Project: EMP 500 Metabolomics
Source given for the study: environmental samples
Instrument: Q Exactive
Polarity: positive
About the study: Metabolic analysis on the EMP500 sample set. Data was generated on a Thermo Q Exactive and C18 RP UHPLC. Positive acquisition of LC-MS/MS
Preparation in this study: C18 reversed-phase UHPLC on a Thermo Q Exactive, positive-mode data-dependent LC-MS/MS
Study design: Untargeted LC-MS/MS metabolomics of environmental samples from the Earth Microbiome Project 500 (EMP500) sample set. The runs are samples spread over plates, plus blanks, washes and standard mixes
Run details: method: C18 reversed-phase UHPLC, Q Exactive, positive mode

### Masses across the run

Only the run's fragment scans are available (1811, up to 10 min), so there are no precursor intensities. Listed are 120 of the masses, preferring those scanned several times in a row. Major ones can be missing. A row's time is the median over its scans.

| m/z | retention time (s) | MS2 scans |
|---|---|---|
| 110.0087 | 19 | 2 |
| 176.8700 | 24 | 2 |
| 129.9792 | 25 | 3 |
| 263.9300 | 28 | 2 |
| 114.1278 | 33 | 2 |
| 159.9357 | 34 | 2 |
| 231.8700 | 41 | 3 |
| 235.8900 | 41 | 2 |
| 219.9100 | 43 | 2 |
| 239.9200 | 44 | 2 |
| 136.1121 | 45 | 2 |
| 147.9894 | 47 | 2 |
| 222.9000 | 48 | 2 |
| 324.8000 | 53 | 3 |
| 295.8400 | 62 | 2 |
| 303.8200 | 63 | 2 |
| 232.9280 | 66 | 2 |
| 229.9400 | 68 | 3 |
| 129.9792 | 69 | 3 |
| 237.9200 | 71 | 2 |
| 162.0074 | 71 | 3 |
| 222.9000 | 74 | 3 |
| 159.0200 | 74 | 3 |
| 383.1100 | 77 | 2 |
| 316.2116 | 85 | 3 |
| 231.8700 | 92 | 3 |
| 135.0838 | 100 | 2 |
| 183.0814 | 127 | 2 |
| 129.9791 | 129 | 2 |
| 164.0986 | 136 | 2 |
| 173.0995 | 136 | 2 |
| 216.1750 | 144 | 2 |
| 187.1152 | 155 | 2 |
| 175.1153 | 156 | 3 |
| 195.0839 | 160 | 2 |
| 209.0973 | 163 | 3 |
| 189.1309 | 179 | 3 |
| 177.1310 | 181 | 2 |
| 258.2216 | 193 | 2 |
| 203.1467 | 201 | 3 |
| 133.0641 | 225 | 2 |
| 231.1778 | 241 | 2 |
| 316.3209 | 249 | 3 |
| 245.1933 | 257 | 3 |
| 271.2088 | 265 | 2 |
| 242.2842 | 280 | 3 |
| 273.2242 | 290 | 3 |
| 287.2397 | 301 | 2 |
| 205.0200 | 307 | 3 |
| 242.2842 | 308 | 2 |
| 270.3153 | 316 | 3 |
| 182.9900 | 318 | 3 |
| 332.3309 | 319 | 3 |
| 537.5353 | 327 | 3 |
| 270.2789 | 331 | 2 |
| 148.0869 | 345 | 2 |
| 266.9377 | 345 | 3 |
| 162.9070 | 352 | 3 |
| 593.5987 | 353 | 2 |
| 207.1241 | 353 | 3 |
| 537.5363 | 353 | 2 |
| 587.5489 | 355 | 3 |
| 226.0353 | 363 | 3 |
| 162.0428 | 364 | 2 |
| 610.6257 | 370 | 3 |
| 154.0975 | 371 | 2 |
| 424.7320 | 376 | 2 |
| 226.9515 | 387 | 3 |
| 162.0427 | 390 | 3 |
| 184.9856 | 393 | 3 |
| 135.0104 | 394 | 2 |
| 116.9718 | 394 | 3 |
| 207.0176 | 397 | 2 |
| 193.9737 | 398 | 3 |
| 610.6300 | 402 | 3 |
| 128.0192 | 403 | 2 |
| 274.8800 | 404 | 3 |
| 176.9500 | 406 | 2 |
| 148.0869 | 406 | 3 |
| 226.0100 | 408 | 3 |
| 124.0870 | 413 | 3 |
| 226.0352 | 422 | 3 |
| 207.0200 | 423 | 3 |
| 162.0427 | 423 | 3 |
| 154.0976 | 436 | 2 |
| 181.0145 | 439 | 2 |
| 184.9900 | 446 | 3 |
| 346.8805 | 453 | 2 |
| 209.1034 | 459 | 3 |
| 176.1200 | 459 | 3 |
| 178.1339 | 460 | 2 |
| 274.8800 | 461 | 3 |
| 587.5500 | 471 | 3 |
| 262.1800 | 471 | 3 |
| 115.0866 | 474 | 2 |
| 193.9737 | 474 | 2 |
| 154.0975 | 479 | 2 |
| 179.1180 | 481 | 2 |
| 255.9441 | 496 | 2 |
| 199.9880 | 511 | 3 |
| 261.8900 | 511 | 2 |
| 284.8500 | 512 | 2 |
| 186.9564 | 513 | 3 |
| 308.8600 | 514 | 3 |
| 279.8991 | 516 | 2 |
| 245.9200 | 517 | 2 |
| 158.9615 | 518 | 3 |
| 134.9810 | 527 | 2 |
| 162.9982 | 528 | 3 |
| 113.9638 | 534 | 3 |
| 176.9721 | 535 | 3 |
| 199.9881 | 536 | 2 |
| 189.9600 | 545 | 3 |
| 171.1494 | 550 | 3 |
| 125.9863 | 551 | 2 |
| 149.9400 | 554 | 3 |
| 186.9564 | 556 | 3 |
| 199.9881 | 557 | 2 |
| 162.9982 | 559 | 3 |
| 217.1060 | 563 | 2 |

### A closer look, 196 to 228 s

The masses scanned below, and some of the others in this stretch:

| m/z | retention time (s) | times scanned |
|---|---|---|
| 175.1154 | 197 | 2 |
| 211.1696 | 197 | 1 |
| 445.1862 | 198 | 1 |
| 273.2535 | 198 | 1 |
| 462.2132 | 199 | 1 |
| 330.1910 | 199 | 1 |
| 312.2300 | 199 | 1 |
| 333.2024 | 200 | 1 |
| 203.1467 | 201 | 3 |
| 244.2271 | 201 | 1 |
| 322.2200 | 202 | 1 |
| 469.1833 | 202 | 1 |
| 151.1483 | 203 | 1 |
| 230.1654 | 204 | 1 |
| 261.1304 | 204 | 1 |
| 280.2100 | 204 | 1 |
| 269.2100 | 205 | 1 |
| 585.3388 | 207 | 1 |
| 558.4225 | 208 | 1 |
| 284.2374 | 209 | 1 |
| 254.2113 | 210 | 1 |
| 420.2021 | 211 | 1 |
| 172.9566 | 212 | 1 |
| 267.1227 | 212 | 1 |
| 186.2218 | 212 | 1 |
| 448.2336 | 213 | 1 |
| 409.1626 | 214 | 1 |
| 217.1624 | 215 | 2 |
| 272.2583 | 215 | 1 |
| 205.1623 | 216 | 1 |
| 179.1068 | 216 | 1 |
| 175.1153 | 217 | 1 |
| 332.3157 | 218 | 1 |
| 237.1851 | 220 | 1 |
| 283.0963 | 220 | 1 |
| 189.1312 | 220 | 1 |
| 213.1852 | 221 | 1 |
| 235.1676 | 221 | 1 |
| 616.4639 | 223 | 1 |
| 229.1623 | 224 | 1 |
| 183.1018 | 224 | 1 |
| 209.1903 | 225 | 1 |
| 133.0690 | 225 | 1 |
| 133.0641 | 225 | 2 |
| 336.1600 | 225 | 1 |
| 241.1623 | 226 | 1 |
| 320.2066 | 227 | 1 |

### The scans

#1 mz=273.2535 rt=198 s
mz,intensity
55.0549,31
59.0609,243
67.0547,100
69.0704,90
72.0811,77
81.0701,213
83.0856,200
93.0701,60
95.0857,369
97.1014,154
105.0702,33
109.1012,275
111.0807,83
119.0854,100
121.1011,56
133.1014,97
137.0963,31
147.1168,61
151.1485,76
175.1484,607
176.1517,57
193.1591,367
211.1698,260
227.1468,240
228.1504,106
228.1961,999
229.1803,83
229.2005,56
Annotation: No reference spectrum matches. No confident formula. Precursor loses C2H7N to 228.1961. Low-mass fragments fit 109.1012 C8H13+, 97.1014 C7H13+, 95.0857 C7H11+, 83.0856 C6H11+, 81.0701 C6H9+, 72.0811 C4H10N+, 69.0704 C5H9+, 67.0547 C5H7+, 59.0609 C2H7N2+.

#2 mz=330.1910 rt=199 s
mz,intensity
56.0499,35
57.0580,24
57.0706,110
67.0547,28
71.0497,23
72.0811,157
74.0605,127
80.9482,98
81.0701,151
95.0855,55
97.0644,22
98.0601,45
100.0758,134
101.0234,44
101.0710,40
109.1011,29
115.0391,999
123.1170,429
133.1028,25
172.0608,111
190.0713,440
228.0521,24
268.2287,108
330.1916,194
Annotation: Ion formula probably C16H28NO6+.
Peak assignments:
  57.0706 C4H9+
  72.0811 C4H10N+
  74.0605 C3H8NO+
  81.0701 C6H9+
  95.0855 C7H11+
  98.0601 C5H8NO+
  100.0758 C5H10NO+
  101.0234 C4H5O3+
  115.0391 C5H7O3+
  123.1170 C9H15+
  172.0608 C7H10NO4+
  190.0713 C7H12NO5+
  330.1916 C16H28NO6+ precursor

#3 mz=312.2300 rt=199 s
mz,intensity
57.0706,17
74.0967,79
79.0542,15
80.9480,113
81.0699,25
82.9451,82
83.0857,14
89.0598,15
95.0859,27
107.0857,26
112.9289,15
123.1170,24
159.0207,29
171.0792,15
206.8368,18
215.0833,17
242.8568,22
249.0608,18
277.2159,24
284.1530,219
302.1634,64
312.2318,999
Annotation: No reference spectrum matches. No confident formula. Low-mass fragments fit 123.1170 C9H15+, 107.0857 C8H11+, 95.0859 C7H11+, 89.0598 C4H9O2+, 83.0857 C6H11+, 81.0699 C6H9+, 79.0542 C6H7+, 74.0967 C4H12N+, 57.0706 C4H9+.

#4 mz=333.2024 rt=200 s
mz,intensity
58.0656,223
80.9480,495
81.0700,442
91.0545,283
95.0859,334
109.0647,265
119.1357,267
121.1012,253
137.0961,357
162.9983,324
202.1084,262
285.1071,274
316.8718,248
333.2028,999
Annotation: Ion formula probably C18H30NaO4+. A better scan would help confirm this.

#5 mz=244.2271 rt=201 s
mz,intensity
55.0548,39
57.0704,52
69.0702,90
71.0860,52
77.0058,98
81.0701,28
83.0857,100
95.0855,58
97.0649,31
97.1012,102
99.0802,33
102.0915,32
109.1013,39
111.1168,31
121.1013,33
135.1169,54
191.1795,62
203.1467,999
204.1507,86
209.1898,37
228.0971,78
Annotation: Ion formula C14H30NO2+; adduct and structure open. Much of the strong signal is not assigned to this ion.

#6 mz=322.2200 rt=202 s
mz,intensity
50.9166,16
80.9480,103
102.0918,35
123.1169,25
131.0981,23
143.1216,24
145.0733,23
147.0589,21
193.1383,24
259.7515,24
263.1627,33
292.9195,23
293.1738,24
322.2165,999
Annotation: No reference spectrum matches. No confident formula. Low-mass fragments fit 123.1169 C9H15+, 102.0918 C5H12NO+.

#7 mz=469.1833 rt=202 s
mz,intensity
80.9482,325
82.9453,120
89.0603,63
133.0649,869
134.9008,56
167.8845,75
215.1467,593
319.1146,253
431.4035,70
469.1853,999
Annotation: Ion formula probably C24H30NaO8+. A better scan would help confirm this.
Peak assignments:
  89.0603 C4H9O2+
  133.0649 C9H9O+
  319.1146 C15H20NaO6+
  469.1853 C24H30NaO8+ precursor

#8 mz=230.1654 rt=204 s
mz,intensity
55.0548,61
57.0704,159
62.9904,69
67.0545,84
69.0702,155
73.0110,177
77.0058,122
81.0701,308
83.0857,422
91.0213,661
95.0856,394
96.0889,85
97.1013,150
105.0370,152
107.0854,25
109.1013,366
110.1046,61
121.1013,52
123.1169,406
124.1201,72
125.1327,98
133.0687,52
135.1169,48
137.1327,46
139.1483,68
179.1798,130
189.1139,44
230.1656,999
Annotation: C13H25OS+; most likely C13H24OS as [M+H]+. No structure assigned. The selected precursor is its M+1 isotope peak.

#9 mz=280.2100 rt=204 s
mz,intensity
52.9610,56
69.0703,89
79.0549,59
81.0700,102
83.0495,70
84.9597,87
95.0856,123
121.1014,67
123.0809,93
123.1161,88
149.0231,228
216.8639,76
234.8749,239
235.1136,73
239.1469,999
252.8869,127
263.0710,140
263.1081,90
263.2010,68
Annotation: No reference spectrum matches. No confident formula. Low-mass fragments fit 121.1014 C9H13+, 95.0856 C7H11+, 81.0700 C6H9+, 79.0549 C6H7+, 69.0703 C5H9+.

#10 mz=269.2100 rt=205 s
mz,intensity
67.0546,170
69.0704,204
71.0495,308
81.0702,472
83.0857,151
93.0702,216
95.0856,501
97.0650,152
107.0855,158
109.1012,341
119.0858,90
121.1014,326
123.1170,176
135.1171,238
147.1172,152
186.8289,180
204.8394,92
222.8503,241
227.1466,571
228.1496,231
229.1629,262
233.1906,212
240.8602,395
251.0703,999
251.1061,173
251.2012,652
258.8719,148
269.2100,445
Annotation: Ion formula probably C16H29O3+.
Peak assignments:
  67.0546 C5H7+
  69.0704 C5H9+
  71.0495 C4H7O+
  81.0702 C6H9+
  83.0857 C6H11+
  93.0702 C7H9+
  95.0856 C7H11+
  97.0650 C6H9O+
  107.0855 C8H11+
  109.1012 C8H13+
  119.0858 C9H11+
  121.1014 C9H13+
  123.1170 C9H15+
  135.1171 C10H15+
  147.1172 C11H15+
  233.1906 C16H25O+
  251.2012 C16H27O2+
  269.2100 C16H29O3+ precursor

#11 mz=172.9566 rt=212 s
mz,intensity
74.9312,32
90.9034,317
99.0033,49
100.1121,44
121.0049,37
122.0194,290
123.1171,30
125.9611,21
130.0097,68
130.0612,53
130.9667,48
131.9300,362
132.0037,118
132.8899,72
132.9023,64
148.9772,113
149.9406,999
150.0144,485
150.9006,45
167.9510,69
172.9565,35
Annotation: Reads as iron adduct ion (FeC4H6N2Cl+).

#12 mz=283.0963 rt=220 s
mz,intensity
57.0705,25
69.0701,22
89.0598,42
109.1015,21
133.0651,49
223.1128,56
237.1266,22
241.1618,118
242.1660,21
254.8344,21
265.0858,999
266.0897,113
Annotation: C17H15O4+; most likely C17H14O4 as [M+H]+. No structure assigned.
Peak assignments:
  133.0651 C9H9O+
  265.0858 C17H13O3+

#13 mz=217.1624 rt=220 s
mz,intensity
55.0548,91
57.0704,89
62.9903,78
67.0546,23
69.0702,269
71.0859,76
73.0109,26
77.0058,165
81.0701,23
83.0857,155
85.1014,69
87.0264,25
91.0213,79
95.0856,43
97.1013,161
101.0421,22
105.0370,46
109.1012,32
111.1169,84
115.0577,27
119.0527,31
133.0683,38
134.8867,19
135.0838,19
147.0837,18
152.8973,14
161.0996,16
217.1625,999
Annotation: C12H25OS+; most likely C12H24OS as [M+H]+. No structure assigned.
Peak assignments:
  55.0548 C4H7+
  57.0704 C4H9+
  62.9903 CH3OS+
  67.0546 C5H7+
  69.0702 C5H9+
  71.0859 C5H11+
  73.0109 C3H5S+
  77.0058 C2H5OS+
  81.0701 C6H9+
  83.0857 C6H11+
  85.1014 C6H13+
  87.0264 C4H7S+
  91.0213 C3H7OS+
  95.0856 C7H11+
  97.1013 C7H13+
  101.0421 C5H9S+
  105.0370 C4H9OS+
  109.1012 C8H13+
  111.1169 C8H15+
  115.0577 C6H11S+
  119.0527 C5H11OS+
  133.0683 C6H13OS+
  135.0838 C6H15OS+
  147.0837 C7H15OS+
  161.0996 C8H17OS+
  217.1625 C12H25OS+ precursor
Ranked candidates for C12H24OS [M+H]+:
  CCCCCCCCCCCC=S=O (in silico), p=10%
  other, p=90%

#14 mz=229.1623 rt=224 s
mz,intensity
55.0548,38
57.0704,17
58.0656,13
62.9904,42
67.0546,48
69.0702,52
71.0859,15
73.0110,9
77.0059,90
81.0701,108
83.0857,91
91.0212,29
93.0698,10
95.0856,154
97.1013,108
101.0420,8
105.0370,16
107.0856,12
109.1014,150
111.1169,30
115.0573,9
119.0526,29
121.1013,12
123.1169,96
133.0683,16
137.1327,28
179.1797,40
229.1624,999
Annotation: C13H25OS+; most likely C13H24OS as [M+H]+. No structure assigned.
Peak assignments:
  55.0548 C4H7+
  57.0704 C4H9+
  62.9904 CH3OS+
  67.0546 C5H7+
  69.0702 C5H9+
  71.0859 C5H11+
  73.0110 C3H5S+
  77.0059 C2H5OS+
  81.0701 C6H9+
  83.0857 C6H11+
  91.0212 C3H7OS+
  93.0698 C7H9+
  95.0856 C7H11+
  97.1013 C7H13+
  101.0420 C5H9S+
  105.0370 C4H9OS+
  107.0856 C8H11+
  109.1014 C8H13+
  111.1169 C8H15+
  115.0573 C6H11S+
  119.0526 C5H11OS+
  121.1013 C9H13+
  123.1169 C9H15+
  133.0683 C6H13OS+
  137.1327 C10H17+
  179.1797 C13H23+
  229.1624 C13H25OS+ precursor

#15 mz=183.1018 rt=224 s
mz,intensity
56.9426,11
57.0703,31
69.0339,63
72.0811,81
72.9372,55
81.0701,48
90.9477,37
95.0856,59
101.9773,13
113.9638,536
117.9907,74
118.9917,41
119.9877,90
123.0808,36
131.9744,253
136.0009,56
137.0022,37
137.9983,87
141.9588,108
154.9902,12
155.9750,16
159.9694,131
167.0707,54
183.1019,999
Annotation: Likely inorganic or metal-containing ion.

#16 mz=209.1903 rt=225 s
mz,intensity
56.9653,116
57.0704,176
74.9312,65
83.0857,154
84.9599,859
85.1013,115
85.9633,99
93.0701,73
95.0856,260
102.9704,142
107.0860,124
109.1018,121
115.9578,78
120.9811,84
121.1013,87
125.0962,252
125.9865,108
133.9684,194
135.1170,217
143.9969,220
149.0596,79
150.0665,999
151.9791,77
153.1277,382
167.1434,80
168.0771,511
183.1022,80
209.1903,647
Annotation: Ion formula C14H25O+; adduct and structure open. Much of the strong signal is not assigned to this ion.

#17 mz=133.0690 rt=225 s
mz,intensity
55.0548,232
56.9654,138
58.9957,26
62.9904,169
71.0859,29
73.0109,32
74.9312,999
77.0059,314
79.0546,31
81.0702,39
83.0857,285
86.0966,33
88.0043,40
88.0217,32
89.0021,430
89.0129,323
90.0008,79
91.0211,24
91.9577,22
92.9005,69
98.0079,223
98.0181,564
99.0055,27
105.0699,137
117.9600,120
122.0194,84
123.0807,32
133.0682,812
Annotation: C6H13OS+; most likely C6H12OS as [M+H]+. No structure assigned.

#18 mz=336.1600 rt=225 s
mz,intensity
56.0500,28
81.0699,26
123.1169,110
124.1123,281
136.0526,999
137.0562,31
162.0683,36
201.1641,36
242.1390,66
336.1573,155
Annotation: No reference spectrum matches. No confident formula. Low-mass fragments fit 124.1123 C8H14N+, 123.1169 C9H15+.

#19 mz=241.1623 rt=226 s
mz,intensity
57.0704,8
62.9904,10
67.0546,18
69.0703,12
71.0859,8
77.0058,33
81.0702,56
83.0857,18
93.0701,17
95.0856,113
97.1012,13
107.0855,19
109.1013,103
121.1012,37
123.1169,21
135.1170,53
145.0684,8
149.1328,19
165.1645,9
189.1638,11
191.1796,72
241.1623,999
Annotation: C14H25OS+; most likely C14H24OS as [M+H]+. No structure assigned.
Peak assignments:
  57.0704 C4H9+
  62.9904 CH3OS+
  67.0546 C5H7+
  69.0703 C5H9+
  71.0859 C5H11+
  77.0058 C2H5OS+
  81.0702 C6H9+
  83.0857 C6H11+
  93.0701 C7H9+
  95.0856 C7H11+
  97.1012 C7H13+
  107.0855 C8H11+
  109.1013 C8H13+
  121.1012 C9H13+
  123.1169 C9H15+
  135.1170 C10H15+
  145.0684 C7H13OS+
  149.1328 C11H17+
  165.1645 C12H21+
  189.1638 C14H21+
  191.1796 C14H23+
  241.1623 C14H25OS+ precursor

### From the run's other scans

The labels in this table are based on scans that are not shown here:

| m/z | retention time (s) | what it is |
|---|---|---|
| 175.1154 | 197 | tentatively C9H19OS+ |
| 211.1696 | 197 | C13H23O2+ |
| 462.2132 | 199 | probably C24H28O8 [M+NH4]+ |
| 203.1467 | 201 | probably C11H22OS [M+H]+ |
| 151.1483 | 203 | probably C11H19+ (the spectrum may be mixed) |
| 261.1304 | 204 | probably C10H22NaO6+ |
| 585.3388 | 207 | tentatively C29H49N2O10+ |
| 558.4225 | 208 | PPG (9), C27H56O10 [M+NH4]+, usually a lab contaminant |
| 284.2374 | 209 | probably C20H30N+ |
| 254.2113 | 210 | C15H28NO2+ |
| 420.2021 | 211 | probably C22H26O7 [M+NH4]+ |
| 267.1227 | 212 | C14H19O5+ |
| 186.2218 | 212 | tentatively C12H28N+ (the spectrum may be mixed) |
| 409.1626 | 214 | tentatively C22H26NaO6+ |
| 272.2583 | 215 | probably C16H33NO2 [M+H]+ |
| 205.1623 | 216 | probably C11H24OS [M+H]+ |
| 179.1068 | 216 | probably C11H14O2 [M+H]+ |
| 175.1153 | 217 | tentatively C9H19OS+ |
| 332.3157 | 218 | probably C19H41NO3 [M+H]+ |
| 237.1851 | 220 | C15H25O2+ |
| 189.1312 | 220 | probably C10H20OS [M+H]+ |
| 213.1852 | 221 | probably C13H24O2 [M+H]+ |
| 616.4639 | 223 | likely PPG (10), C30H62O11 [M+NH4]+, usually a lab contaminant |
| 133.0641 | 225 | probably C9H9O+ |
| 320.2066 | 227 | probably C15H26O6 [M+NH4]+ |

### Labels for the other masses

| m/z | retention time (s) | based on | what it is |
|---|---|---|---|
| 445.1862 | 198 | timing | probably [M+H]+ of the molecule that gives 462.2132 (C24H28O8) |
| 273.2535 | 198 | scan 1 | no label |
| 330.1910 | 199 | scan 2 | tentatively C16H28NO6+ |
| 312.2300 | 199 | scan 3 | no label |
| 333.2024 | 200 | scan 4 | tentatively C18H30NaO4+ |
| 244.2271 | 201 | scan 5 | probably C14H30NO2+ (the spectrum may be mixed) |
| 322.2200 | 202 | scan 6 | no label |
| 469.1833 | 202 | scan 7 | tentatively C24H30NaO8+ |
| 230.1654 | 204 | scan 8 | perhaps an isotope peak of C13H25OS+ |
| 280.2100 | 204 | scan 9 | no label |
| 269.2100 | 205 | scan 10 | tentatively C16H29O3+ |
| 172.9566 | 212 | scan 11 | probably an iron adduct ion |
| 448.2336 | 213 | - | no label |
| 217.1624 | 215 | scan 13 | probably C12H24OS [M+H]+ |
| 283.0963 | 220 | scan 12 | probably C17H14O4 [M+H]+ |
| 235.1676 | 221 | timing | probably [M+Na]+ of the molecule that gives 213.1852 (C13H24O2) |
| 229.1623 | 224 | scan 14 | probably C13H24OS [M+H]+ |
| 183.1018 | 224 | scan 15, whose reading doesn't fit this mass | no label |
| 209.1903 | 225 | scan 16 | probably C14H25O+ (the spectrum may be mixed) |
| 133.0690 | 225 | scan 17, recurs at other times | probably C6H12OS [M+H]+ (perhaps background, or a peak's tail) |
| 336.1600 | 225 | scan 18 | no label |
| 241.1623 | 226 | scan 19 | probably C14H24OS [M+H]+ |

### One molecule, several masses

- At 199 s, 2 masses probably come from one molecule, C24H28O8: 462.2132 [M+NH4]+ and 445.1862 [M+H]+.
- At 221 s, 2 masses probably come from one molecule, C13H24O2: 213.1852 [M+H]+ and 235.1676 [M+Na]+.